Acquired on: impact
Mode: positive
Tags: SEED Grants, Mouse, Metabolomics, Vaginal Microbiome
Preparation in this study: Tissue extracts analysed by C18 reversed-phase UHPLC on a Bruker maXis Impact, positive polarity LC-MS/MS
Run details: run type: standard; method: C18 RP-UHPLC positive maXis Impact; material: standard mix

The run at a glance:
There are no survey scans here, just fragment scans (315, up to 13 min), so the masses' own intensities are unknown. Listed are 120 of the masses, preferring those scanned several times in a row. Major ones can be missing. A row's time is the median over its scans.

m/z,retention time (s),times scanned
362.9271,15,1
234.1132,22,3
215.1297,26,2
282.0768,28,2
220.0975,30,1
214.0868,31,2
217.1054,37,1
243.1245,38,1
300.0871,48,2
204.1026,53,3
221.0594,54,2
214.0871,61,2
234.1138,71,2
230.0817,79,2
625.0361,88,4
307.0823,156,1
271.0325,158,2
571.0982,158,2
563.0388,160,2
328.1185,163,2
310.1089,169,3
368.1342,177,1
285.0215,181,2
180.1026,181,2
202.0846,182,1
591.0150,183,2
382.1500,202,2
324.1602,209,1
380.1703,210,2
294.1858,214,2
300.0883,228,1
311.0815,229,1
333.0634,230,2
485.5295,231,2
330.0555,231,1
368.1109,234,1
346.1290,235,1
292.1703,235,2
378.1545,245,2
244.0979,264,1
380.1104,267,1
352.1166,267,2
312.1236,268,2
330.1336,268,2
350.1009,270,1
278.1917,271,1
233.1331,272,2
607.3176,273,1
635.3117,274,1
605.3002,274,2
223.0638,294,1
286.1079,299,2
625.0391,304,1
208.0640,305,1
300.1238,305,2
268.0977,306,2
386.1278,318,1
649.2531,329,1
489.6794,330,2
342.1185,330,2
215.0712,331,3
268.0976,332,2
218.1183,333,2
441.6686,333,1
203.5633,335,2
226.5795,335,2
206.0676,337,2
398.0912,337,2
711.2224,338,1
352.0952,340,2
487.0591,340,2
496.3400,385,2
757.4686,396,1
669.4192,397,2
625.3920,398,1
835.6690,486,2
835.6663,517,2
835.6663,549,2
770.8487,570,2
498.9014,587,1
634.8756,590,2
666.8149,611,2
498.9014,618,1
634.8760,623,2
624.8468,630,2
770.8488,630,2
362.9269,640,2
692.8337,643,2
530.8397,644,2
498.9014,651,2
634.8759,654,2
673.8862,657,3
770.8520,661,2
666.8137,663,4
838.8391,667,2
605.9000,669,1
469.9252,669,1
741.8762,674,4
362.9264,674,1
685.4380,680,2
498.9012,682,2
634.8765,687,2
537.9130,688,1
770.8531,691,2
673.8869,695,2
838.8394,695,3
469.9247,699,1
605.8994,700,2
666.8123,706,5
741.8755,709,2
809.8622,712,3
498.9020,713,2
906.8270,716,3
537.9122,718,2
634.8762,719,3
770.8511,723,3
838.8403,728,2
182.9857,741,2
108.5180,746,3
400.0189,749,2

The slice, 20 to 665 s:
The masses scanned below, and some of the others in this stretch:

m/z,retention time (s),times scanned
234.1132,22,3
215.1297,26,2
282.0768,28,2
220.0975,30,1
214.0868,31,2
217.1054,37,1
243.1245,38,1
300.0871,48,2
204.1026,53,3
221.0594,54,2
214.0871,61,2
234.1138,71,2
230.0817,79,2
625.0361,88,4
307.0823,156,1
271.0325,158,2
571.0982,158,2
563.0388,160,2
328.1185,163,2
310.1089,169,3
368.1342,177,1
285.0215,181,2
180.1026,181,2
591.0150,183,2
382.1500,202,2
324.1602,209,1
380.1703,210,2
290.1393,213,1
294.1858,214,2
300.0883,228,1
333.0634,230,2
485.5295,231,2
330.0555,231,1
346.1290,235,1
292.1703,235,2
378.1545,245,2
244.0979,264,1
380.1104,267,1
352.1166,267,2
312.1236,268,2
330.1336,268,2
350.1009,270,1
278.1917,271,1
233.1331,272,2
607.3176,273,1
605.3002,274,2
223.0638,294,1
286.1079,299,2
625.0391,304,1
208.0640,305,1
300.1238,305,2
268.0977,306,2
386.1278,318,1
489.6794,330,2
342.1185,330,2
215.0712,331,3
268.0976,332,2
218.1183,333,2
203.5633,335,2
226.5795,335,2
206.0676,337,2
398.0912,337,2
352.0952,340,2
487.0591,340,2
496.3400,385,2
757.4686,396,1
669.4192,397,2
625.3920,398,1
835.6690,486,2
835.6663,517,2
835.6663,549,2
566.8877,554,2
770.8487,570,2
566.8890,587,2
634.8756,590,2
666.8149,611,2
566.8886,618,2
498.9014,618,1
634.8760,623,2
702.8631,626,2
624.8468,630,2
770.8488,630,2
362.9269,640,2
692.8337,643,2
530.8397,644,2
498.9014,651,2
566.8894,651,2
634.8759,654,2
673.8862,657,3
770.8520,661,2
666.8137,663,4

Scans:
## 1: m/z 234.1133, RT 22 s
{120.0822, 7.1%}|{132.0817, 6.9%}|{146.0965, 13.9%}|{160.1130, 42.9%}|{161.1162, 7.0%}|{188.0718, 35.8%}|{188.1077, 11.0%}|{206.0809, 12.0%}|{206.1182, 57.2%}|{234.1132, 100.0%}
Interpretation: C13H16NO3+; most likely C13H15NO3 as [M+H]+. No structure assigned.
Peaks: 132.0817 C9H10N+; 146.0965 C10H12N+ (C3H4O3 lost); 160.1130 C11H14N+ (C2H2O3 lost); 188.0718 C11H10NO2+ (C2H6O lost); 188.1077 C12H14NO+ (CH2O2 lost); 206.0809 C11H12NO3+ (C2H4 lost); 206.1182 C12H16NO2+ (CO lost); 234.1132 C13H16NO3+ (precursor)

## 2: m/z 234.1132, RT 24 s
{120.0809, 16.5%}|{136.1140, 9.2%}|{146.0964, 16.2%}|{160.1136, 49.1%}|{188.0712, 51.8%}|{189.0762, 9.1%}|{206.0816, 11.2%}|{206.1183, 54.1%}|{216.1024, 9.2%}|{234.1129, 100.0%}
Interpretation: C13H16NO3+; most likely C13H15NO3 as [M+H]+. No structure assigned.
Peaks: 120.0809 C8H10N+; 146.0964 C10H12N+ (C3H4O3 lost); 188.0712 C11H10NO2+ (C2H6O lost); 206.0816 C11H12NO3+ (C2H4 lost); 206.1183 C12H16NO2+ (CO lost); 216.1024 C13H14NO2+ (H2O lost); 234.1129 C13H16NO3+ (precursor)

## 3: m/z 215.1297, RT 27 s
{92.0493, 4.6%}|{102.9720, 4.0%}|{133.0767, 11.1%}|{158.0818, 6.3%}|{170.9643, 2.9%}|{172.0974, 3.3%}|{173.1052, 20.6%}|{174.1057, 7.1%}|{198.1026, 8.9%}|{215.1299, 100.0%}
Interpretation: Best ion formula, uncertain: C12H15N4+. This spectrum alone may not be enough to confirm it.

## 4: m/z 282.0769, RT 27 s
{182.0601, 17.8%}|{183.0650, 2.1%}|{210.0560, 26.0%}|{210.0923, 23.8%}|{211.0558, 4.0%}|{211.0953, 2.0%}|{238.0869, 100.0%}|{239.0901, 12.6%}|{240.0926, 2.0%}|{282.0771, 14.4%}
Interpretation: C16H12NO4+; most likely C16H11NO4 as [M+H]+. No structure assigned.
Peaks: 182.0601 C12H8NO+; 210.0560 C13H8NO2+ (C3H4O2 lost); 210.0923 C14H12NO+ (C2O3 lost); 238.0869 C15H12NO2+ (CO2 lost); 282.0771 C16H12NO4+ (precursor)

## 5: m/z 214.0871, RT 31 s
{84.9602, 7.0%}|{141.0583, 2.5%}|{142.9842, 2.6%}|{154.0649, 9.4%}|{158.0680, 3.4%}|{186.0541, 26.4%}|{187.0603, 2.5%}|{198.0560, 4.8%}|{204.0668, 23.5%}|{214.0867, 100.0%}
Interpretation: Best ion formula, uncertain: C13H12NO2+.
Peaks: 154.0649 C11H8N+ (C2H4O2 lost); 186.0541 C11H8NO2+ (C2H4 lost); 198.0560 C12H8NO2+ (CH4 lost); 214.0867 C13H12NO2+ (precursor)
Candidates for C13H13NO3 [M+H-H2O]+, with the chance of each: 1-ethyl-6-methyl-4-oxoquinoline-3-carboxylic acid, CCn1cc(C(=O)O)c(=O)c2cc(C)ccc21, p=0.08; 1-ethyl-7-methyl-4-oxoquinoline-3-carboxylic acid, CCn1cc(C(=O)O)c(=O)c2ccc(C)cc21, p=0.04; not listed, p=0.88

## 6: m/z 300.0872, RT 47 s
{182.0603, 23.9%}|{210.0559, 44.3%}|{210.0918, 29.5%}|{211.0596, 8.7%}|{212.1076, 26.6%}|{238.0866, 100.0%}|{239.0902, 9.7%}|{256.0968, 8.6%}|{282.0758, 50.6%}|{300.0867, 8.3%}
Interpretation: C16H14NO5+; most likely C16H13NO5 as [M+H]+. No structure assigned.
Peaks: 182.0603 C12H8NO+; 210.0559 C13H8NO2+ (C3H6O3 lost); 210.0918 C14H12NO+ (C2H2O4 lost); 212.1076 C14H14NO+ (C2O4 lost); 238.0866 C15H12NO2+ (CH2O3 lost); 256.0968 C15H14NO3+ (CO2 lost); 282.0758 C16H12NO4+ (H2O lost); 300.0867 C16H14NO5+ (precursor)

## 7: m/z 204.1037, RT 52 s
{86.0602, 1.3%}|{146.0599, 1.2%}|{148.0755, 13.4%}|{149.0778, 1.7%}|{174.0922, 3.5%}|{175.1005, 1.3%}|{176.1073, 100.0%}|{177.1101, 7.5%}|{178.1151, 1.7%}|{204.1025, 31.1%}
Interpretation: Best ion formula, uncertain: C12H14NO2+.
Peaks: 148.0755 C9H10NO+ (C3H4O lost); 176.1073 C11H14NO+ (CO lost); 204.1025 C12H14NO2+ (precursor)
Candidates for C12H13NO2 [M+H]+, with the chance of each: 1-ethyl-5-hydroxy-2-methylindole-3-carbaldehyde, CCn1c(C)c(C=O)c2cc(O)ccc21, p=0.30; not listed, p=0.70

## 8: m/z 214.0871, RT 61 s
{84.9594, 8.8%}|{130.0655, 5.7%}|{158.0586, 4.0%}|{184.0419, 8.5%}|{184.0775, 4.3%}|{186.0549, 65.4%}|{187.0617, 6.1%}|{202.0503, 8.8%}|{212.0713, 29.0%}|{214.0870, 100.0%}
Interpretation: C13H12NO2+; most likely C13H11NO2 as [M+H]+. No structure assigned.
Peaks: 130.0655 C9H8N+ (C4H4O2 lost); 186.0549 C11H8NO2+ (C2H4 lost); 214.0870 C13H12NO2+ (precursor)
Candidates for C13H11NO2 [M+H]+, with the chance of each: O=Cc1cc2cccc3c2n(c1=O)CCC3, p=0.32; not listed, p=0.68

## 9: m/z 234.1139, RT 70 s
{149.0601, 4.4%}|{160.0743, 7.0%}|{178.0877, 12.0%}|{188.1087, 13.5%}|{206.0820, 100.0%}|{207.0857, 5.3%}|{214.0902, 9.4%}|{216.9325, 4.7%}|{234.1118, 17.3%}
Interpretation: C13H16NO3+; most likely C13H15NO3 as [M+H]+. No structure assigned.
Peaks: 149.0601 C9H9O2+ (C4H7NO lost); 178.0877 C10H12NO2+ (C3H4O lost); 206.0820 C11H12NO3+ (C2H4 lost); 234.1118 C13H16NO3+ (precursor)

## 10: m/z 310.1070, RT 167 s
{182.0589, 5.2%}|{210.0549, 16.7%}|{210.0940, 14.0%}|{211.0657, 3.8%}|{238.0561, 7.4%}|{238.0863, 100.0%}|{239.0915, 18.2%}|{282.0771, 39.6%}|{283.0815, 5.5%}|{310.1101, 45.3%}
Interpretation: Best ion formula, uncertain: C18H16NO4+.
Peaks: 210.0549 C13H8NO2+; 238.0863 C15H12NO2+ (C3H4O2 lost); 282.0771 C16H12NO4+ (C2H4 lost); 310.1101 C18H16NO4+ (precursor)

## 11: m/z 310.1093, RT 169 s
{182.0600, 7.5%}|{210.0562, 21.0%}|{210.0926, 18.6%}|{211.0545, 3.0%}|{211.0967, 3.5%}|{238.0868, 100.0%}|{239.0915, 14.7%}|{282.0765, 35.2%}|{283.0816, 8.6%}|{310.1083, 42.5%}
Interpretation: Best ion formula, uncertain: C18H16NO4+.
Peaks: 182.0600 C12H8NO+; 210.0562 C13H8NO2+; 210.0926 C14H12NO+; 238.0868 C15H12NO2+ (C3H4O2 lost); 282.0765 C16H12NO4+ (C2H4 lost); 310.1083 C18H16NO4+ (precursor)

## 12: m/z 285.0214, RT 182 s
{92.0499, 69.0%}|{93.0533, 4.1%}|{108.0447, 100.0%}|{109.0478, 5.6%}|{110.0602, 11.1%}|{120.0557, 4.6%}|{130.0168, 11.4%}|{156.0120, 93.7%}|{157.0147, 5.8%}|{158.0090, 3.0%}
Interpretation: Neutral formula C10H9ClN4O2S ([M+H]+); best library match Sulfachloropyridazine, SMILES Nc1ccc(S(=O)(=O)Nc2ccc(Cl)nn2)cc1.
Peaks: 92.0499 C6H6N+ from *c1ccc(N)cc1; 108.0447 C6H6NO+; 110.0602 C6H8NO+; 120.0557 C6H6N3+; 130.0168 C4H5ClN3+ from *Nc1ccc(Cl)nn1; 156.0120 C6H6NO2S+ from *S(=O)(=O)c1ccc(N)cc1

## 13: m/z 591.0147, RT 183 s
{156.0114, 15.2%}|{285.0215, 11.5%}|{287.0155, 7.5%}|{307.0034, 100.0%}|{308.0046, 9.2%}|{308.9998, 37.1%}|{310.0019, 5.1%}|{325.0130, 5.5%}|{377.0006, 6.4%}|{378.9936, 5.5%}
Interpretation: Comes out with scan 12, and together they fit one molecule, C10H9ClN4O2S, as [M+H]+ there and [2M+Na]+ here. So this ion is probably C20H18Cl2N8NaO4S2+.

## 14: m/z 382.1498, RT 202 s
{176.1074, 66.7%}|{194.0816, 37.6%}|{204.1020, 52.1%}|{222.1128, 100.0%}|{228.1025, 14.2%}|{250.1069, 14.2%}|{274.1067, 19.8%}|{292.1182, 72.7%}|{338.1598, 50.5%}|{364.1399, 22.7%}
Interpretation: C18H24NO8+; most likely C18H23NO8 as [M+H]+. No structure assigned.
Peaks: 176.1074 C11H14NO+; 194.0816 C10H12NO3+; 204.1020 C12H14NO2+; 222.1128 C12H16NO3+; 228.1025 C14H14NO2+; 250.1069 C13H16NO4+; 274.1067 C15H16NO4+; 292.1182 C15H18NO5+ (C3H6O3 lost); 338.1598 C17H24NO6+ (CO2 lost); 364.1399 C18H22NO7+ (H2O lost)

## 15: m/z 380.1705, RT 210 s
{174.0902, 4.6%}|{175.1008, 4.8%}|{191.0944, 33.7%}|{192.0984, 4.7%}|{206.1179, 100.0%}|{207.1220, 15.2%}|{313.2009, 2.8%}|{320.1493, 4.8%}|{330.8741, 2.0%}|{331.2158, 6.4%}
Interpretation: C19H26NO7+; most likely C19H25NO7 as [M+H]+. No structure assigned.
Peaks: 191.0944 C11H13NO2+•; 206.1179 C12H16NO2+; 320.1493 C17H22NO5+ (C2H4O2 lost)

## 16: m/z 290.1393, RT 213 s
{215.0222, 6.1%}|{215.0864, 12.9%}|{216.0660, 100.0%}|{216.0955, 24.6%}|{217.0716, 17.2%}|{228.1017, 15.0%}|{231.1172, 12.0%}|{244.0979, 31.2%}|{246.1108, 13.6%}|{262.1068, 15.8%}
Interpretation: C16H20NO4+; most likely C16H19NO4 as [M+H]+. No structure assigned.
Peaks: 216.0660 C12H10NO3+ (C4H10O lost); 228.1017 C14H14NO2+ (C2H6O2 lost); 244.0979 C14H14NO3+ (C2H6O lost); 262.1068 C14H16NO4+ (C2H4 lost)

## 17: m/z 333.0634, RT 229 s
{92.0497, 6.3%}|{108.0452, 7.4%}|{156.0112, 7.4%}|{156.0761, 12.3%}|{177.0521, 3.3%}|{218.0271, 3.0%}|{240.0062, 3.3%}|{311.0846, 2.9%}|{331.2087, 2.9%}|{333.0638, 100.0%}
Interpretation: Composition C12H14N4NaO4S+; not identified further.
Peaks: 92.0497 C6H6N+; 108.0452 C6H6NO+; 156.0112 C6H6NO2S+; 177.0521 C8H10NaO3+; 218.0271 C11H8NO2S+; 333.0638 C12H14N4NaO4S+ (precursor)

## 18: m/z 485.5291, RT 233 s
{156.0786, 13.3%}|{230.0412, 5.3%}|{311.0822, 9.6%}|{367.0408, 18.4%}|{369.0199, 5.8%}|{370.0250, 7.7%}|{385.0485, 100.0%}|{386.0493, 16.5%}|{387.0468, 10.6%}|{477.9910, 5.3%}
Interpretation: Reads as inorganic or metal-containing ion. This scan alone may not settle the call.

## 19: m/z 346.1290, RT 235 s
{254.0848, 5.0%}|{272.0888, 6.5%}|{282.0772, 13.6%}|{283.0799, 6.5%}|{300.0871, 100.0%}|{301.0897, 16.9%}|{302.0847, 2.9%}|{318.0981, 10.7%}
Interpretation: C18H20NO6+; most likely C18H19NO6 as [M+H]+. No structure assigned.
Peaks: 282.0772 C16H12NO4+; 300.0871 C16H14NO5+ (C2H6O lost); 318.0981 C16H16NO6+ (C2H4 lost)

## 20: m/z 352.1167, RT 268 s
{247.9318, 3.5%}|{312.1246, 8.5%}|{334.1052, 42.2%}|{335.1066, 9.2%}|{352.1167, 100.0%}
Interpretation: C18H19NNaO5+; most likely C18H19NO5 as [M+Na]+. No structure assigned.
Peaks: 312.1246 C18H18NO4+ (HNaO lost); 334.1052 C18H17NNaO4+ (H2O lost); 352.1167 C18H19NNaO5+ (precursor)

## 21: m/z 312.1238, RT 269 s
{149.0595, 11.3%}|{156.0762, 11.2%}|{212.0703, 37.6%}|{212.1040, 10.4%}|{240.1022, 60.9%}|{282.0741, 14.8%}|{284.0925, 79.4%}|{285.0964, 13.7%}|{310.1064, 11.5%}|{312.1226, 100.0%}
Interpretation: C18H18NO4+; most likely C18H17NO4 as [M+H]+. No structure assigned.
Peaks: 149.0595 C9H9O2+; 212.0703 C13H10NO2+; 240.1022 C15H14NO2+ (C3H4O2 lost); 284.0925 C16H14NO4+ (C2H4 lost); 312.1226 C18H18NO4+ (precursor)
Candidates for C18H17NO4 [M+H]+, with the chance of each: CCOC(=O)c1oc2c(c1C)c(=O)n1c3c(cccc23)CCC1 (in silico), p=0.10; not listed, p=0.90

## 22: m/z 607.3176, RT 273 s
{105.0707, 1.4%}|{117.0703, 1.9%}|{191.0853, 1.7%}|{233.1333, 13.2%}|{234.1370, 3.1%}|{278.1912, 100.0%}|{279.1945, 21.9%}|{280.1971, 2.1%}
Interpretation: Formula candidates: C29H53O9P2+ 0.16.

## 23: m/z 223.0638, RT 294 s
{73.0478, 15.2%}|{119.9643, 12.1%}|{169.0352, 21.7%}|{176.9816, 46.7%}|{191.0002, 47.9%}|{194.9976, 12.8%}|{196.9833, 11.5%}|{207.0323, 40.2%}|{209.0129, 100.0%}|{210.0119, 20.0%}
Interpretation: Reads as metal adduct ion.

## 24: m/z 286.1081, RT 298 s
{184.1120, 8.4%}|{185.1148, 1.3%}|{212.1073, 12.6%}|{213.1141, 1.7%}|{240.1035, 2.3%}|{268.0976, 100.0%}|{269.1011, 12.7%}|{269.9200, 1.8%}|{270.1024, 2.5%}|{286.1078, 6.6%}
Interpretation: Likely Coumarin 343, O=C(O)c1cc2cc3c4c(c2oc1=O)CCCN4CCC3 (C16H15NO4, [M+H]+). Class: Coumarins and derivatives.
Peaks: 184.1120 C13H14N+; 212.1073 C14H14NO+ (C2H2O3 lost); 268.0976 C16H14NO3+ (H2O lost); 286.1078 C16H16NO4+ (precursor)
Candidates for C16H15NO4 [M+H]+, with the chance of each: Coumarin 343, O=C(O)c1cc2cc3c4c(c2oc1=O)CCCN4CCC3, p=0.82; not listed, p=0.18

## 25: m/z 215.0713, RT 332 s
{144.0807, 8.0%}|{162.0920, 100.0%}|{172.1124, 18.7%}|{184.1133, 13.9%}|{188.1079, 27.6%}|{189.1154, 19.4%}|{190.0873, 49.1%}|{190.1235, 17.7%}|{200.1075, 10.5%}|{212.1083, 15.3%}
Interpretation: Reads as calcium adduct ion (CaC8H14N3Na+).

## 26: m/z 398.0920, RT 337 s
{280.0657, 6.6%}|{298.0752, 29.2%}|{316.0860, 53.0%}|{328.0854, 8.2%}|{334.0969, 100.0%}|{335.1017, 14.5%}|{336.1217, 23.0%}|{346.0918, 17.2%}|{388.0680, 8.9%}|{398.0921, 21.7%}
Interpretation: Formula candidates: C17H20NO8S+ 0.15.

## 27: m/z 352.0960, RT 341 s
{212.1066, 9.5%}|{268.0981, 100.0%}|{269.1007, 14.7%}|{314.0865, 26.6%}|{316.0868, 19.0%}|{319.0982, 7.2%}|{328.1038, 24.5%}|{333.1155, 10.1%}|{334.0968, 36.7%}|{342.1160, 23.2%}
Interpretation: Likely Coumarin 314, CCOC(=O)c1cc2cc3c4c(c2oc1=O)CCCN4CCC3 (C18H19NO4, [M+K]+). Much of the strong signal is not assigned to this ion.

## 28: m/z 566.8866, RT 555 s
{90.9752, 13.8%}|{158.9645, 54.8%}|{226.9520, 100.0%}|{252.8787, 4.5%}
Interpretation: Reads as salt cluster ion.

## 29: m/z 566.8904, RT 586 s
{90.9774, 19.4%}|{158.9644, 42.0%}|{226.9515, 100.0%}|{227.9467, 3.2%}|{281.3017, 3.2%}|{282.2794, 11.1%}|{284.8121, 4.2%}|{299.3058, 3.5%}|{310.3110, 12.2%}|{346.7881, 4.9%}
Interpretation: Reads as salt cluster ion.

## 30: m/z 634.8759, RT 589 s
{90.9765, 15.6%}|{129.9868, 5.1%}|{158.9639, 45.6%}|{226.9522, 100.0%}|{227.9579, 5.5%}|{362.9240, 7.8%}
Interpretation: Reads as salt cluster ion.

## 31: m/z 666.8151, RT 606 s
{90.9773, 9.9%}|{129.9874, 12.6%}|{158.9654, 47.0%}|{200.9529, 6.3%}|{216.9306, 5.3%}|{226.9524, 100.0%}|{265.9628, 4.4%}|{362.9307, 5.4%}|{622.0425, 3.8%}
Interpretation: Reads as inorganic or metal-containing ion.

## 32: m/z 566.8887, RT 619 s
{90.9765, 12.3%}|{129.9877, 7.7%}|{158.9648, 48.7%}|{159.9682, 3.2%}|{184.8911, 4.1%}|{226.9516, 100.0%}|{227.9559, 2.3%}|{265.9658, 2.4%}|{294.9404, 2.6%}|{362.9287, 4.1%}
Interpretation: Reads as salt cluster ion.

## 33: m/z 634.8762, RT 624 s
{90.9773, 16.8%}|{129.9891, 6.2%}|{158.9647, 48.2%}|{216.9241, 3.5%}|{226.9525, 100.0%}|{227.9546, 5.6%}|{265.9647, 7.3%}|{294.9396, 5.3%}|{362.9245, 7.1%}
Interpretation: Reads as salt cluster ion.

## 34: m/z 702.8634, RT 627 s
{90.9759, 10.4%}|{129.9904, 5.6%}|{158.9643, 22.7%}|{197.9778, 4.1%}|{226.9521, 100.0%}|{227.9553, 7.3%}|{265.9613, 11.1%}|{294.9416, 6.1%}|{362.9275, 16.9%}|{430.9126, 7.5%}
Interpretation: Reads as salt cluster ion. This scan alone may not settle the call.

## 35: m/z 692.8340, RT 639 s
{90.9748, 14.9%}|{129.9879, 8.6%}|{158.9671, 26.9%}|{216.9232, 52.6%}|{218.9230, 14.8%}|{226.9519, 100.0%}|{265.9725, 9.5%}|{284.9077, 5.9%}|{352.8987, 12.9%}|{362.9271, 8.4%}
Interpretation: Reads as inorganic or metal-containing ion.

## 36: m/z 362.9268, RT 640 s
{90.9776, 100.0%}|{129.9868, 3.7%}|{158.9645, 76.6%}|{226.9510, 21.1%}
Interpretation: Reads as salt cluster ion.

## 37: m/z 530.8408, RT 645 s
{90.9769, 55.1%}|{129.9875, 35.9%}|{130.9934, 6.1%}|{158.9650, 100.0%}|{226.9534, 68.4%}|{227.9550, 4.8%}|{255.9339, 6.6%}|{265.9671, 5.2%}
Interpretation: Reads as salt cluster ion (C5H9O12Cl2Na7K+).

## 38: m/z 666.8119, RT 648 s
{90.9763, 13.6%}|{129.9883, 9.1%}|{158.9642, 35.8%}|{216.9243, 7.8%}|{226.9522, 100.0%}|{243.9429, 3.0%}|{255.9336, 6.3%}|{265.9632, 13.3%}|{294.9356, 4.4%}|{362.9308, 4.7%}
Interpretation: Reads as inorganic or metal-containing ion.

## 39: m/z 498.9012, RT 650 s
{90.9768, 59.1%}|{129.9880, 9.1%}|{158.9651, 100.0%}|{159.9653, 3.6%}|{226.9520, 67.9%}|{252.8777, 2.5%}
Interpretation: Reads as salt cluster ion.

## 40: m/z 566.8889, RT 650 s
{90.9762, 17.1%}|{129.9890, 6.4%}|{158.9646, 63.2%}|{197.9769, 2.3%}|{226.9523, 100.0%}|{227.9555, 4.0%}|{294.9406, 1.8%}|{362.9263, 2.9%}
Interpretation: Reads as salt cluster ion.

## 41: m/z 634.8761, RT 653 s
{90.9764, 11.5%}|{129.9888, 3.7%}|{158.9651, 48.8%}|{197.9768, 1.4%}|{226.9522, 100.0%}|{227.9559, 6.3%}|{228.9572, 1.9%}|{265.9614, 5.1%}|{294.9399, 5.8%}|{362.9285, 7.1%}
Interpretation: Reads as salt cluster ion.

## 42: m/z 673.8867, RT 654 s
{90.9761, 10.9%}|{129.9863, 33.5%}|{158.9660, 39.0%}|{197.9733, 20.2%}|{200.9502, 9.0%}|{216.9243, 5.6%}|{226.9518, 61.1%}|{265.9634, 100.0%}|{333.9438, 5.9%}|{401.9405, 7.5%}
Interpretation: Reads as inorganic or metal-containing ion.

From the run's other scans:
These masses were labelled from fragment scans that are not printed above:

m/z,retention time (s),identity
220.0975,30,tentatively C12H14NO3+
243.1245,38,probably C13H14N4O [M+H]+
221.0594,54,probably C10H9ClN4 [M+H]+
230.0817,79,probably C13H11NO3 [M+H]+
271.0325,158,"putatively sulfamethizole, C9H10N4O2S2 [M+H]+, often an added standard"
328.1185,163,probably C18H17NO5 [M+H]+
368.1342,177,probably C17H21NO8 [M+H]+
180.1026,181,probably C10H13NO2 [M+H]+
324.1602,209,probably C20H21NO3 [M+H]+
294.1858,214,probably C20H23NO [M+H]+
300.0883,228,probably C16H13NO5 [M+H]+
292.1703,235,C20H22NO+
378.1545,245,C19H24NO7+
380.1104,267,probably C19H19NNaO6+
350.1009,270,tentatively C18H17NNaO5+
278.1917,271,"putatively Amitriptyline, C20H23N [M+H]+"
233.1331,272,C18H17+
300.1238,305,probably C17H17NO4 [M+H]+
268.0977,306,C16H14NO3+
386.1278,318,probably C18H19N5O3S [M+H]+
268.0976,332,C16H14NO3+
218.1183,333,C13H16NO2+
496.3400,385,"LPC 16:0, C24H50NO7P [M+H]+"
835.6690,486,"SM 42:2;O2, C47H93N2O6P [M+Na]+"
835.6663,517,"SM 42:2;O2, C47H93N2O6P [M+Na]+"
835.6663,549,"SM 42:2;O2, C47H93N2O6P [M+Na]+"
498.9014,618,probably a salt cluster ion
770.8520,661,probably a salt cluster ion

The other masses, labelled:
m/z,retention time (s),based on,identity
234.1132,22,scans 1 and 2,probably C13H15NO3 [M+H]+
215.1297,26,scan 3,tentatively C12H15N4+
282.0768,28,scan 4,probably C16H11NO4 [M+H]+
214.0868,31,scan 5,tentatively C13H12NO2+
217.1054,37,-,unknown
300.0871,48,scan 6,probably C16H13NO5 [M+H]+
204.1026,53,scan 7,tentatively C12H14NO2+
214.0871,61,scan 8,probably C13H11NO2 [M+H]+
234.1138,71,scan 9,probably C13H15NO3 [M+H]+
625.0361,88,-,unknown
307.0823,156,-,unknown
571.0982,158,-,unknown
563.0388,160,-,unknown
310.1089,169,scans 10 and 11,tentatively C18H16NO4+
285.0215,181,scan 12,"putatively Sulfachloropyridazine, C10H9ClN4O2S [M+H]+, often an added standard"
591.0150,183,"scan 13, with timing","probably [2M+Na]+ of the molecule that gives 285.0215 (putatively Sulfachloropyridazine), often an added standard"
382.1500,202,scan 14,probably C18H23NO8 [M+H]+
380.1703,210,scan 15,probably C19H25NO7 [M+H]+
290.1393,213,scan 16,probably C16H19NO4 [M+H]+
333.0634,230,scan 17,C12H14N4NaO4S+
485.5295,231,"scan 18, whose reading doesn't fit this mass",unknown
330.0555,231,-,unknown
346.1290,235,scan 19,probably C18H19NO6 [M+H]+
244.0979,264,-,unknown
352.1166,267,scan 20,probably C18H19NO5 [M+Na]+
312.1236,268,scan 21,probably C18H17NO4 [M+H]+
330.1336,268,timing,probably [M+H]+ of the molecule that gives 352.1166 (C18H19NO5)
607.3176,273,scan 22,unknown
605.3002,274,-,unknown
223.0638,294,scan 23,probably a metal adduct ion
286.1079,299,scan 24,"likely Coumarin 343, C16H15NO4 [M+H]+, usually a lab contaminant"
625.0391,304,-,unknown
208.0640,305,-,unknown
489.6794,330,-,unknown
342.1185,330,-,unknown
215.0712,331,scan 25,probably a calcium adduct ion
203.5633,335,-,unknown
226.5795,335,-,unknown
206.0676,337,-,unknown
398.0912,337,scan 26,unknown
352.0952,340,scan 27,"likely Coumarin 314, C18H19NO4 [M+K]+ (the spectrum may be mixed), usually a lab contaminant"
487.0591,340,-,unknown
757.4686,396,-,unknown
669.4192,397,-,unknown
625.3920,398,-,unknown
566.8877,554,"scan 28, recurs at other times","probably a salt cluster ion (perhaps background, or a peak's tail)"
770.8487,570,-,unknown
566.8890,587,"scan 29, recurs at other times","probably a salt cluster ion (perhaps background, or a peak's tail)"
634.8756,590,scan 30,probably a salt cluster ion
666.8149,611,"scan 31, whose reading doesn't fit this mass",unknown
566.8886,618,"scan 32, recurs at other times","probably a salt cluster ion (perhaps background, or a peak's tail)"
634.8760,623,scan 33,probably a salt cluster ion
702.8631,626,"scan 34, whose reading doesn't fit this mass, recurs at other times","unknown (perhaps background, or a peak's tail)"
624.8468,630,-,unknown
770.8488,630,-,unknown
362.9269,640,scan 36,probably a salt cluster ion
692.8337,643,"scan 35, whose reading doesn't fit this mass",unknown
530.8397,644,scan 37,probably a salt cluster ion
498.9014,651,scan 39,probably a salt cluster ion
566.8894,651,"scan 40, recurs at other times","probably a salt cluster ion (perhaps background, or a peak's tail)"
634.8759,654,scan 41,probably a salt cluster ion
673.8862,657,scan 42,probably an inorganic or metal-containing ion
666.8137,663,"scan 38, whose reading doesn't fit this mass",unknown

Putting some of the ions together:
- At 181 s, 2 masses probably come from one molecule, putatively Sulfachloropyridazine (C10H9ClN4O2S), often an added standard: 285.0215 [M+H]+ and 591.0150 [2M+Na]+.
- At 267 s, 2 masses probably come from one molecule, C18H19NO5: 352.1166 [M+Na]+ and 330.1336 [M+H]+.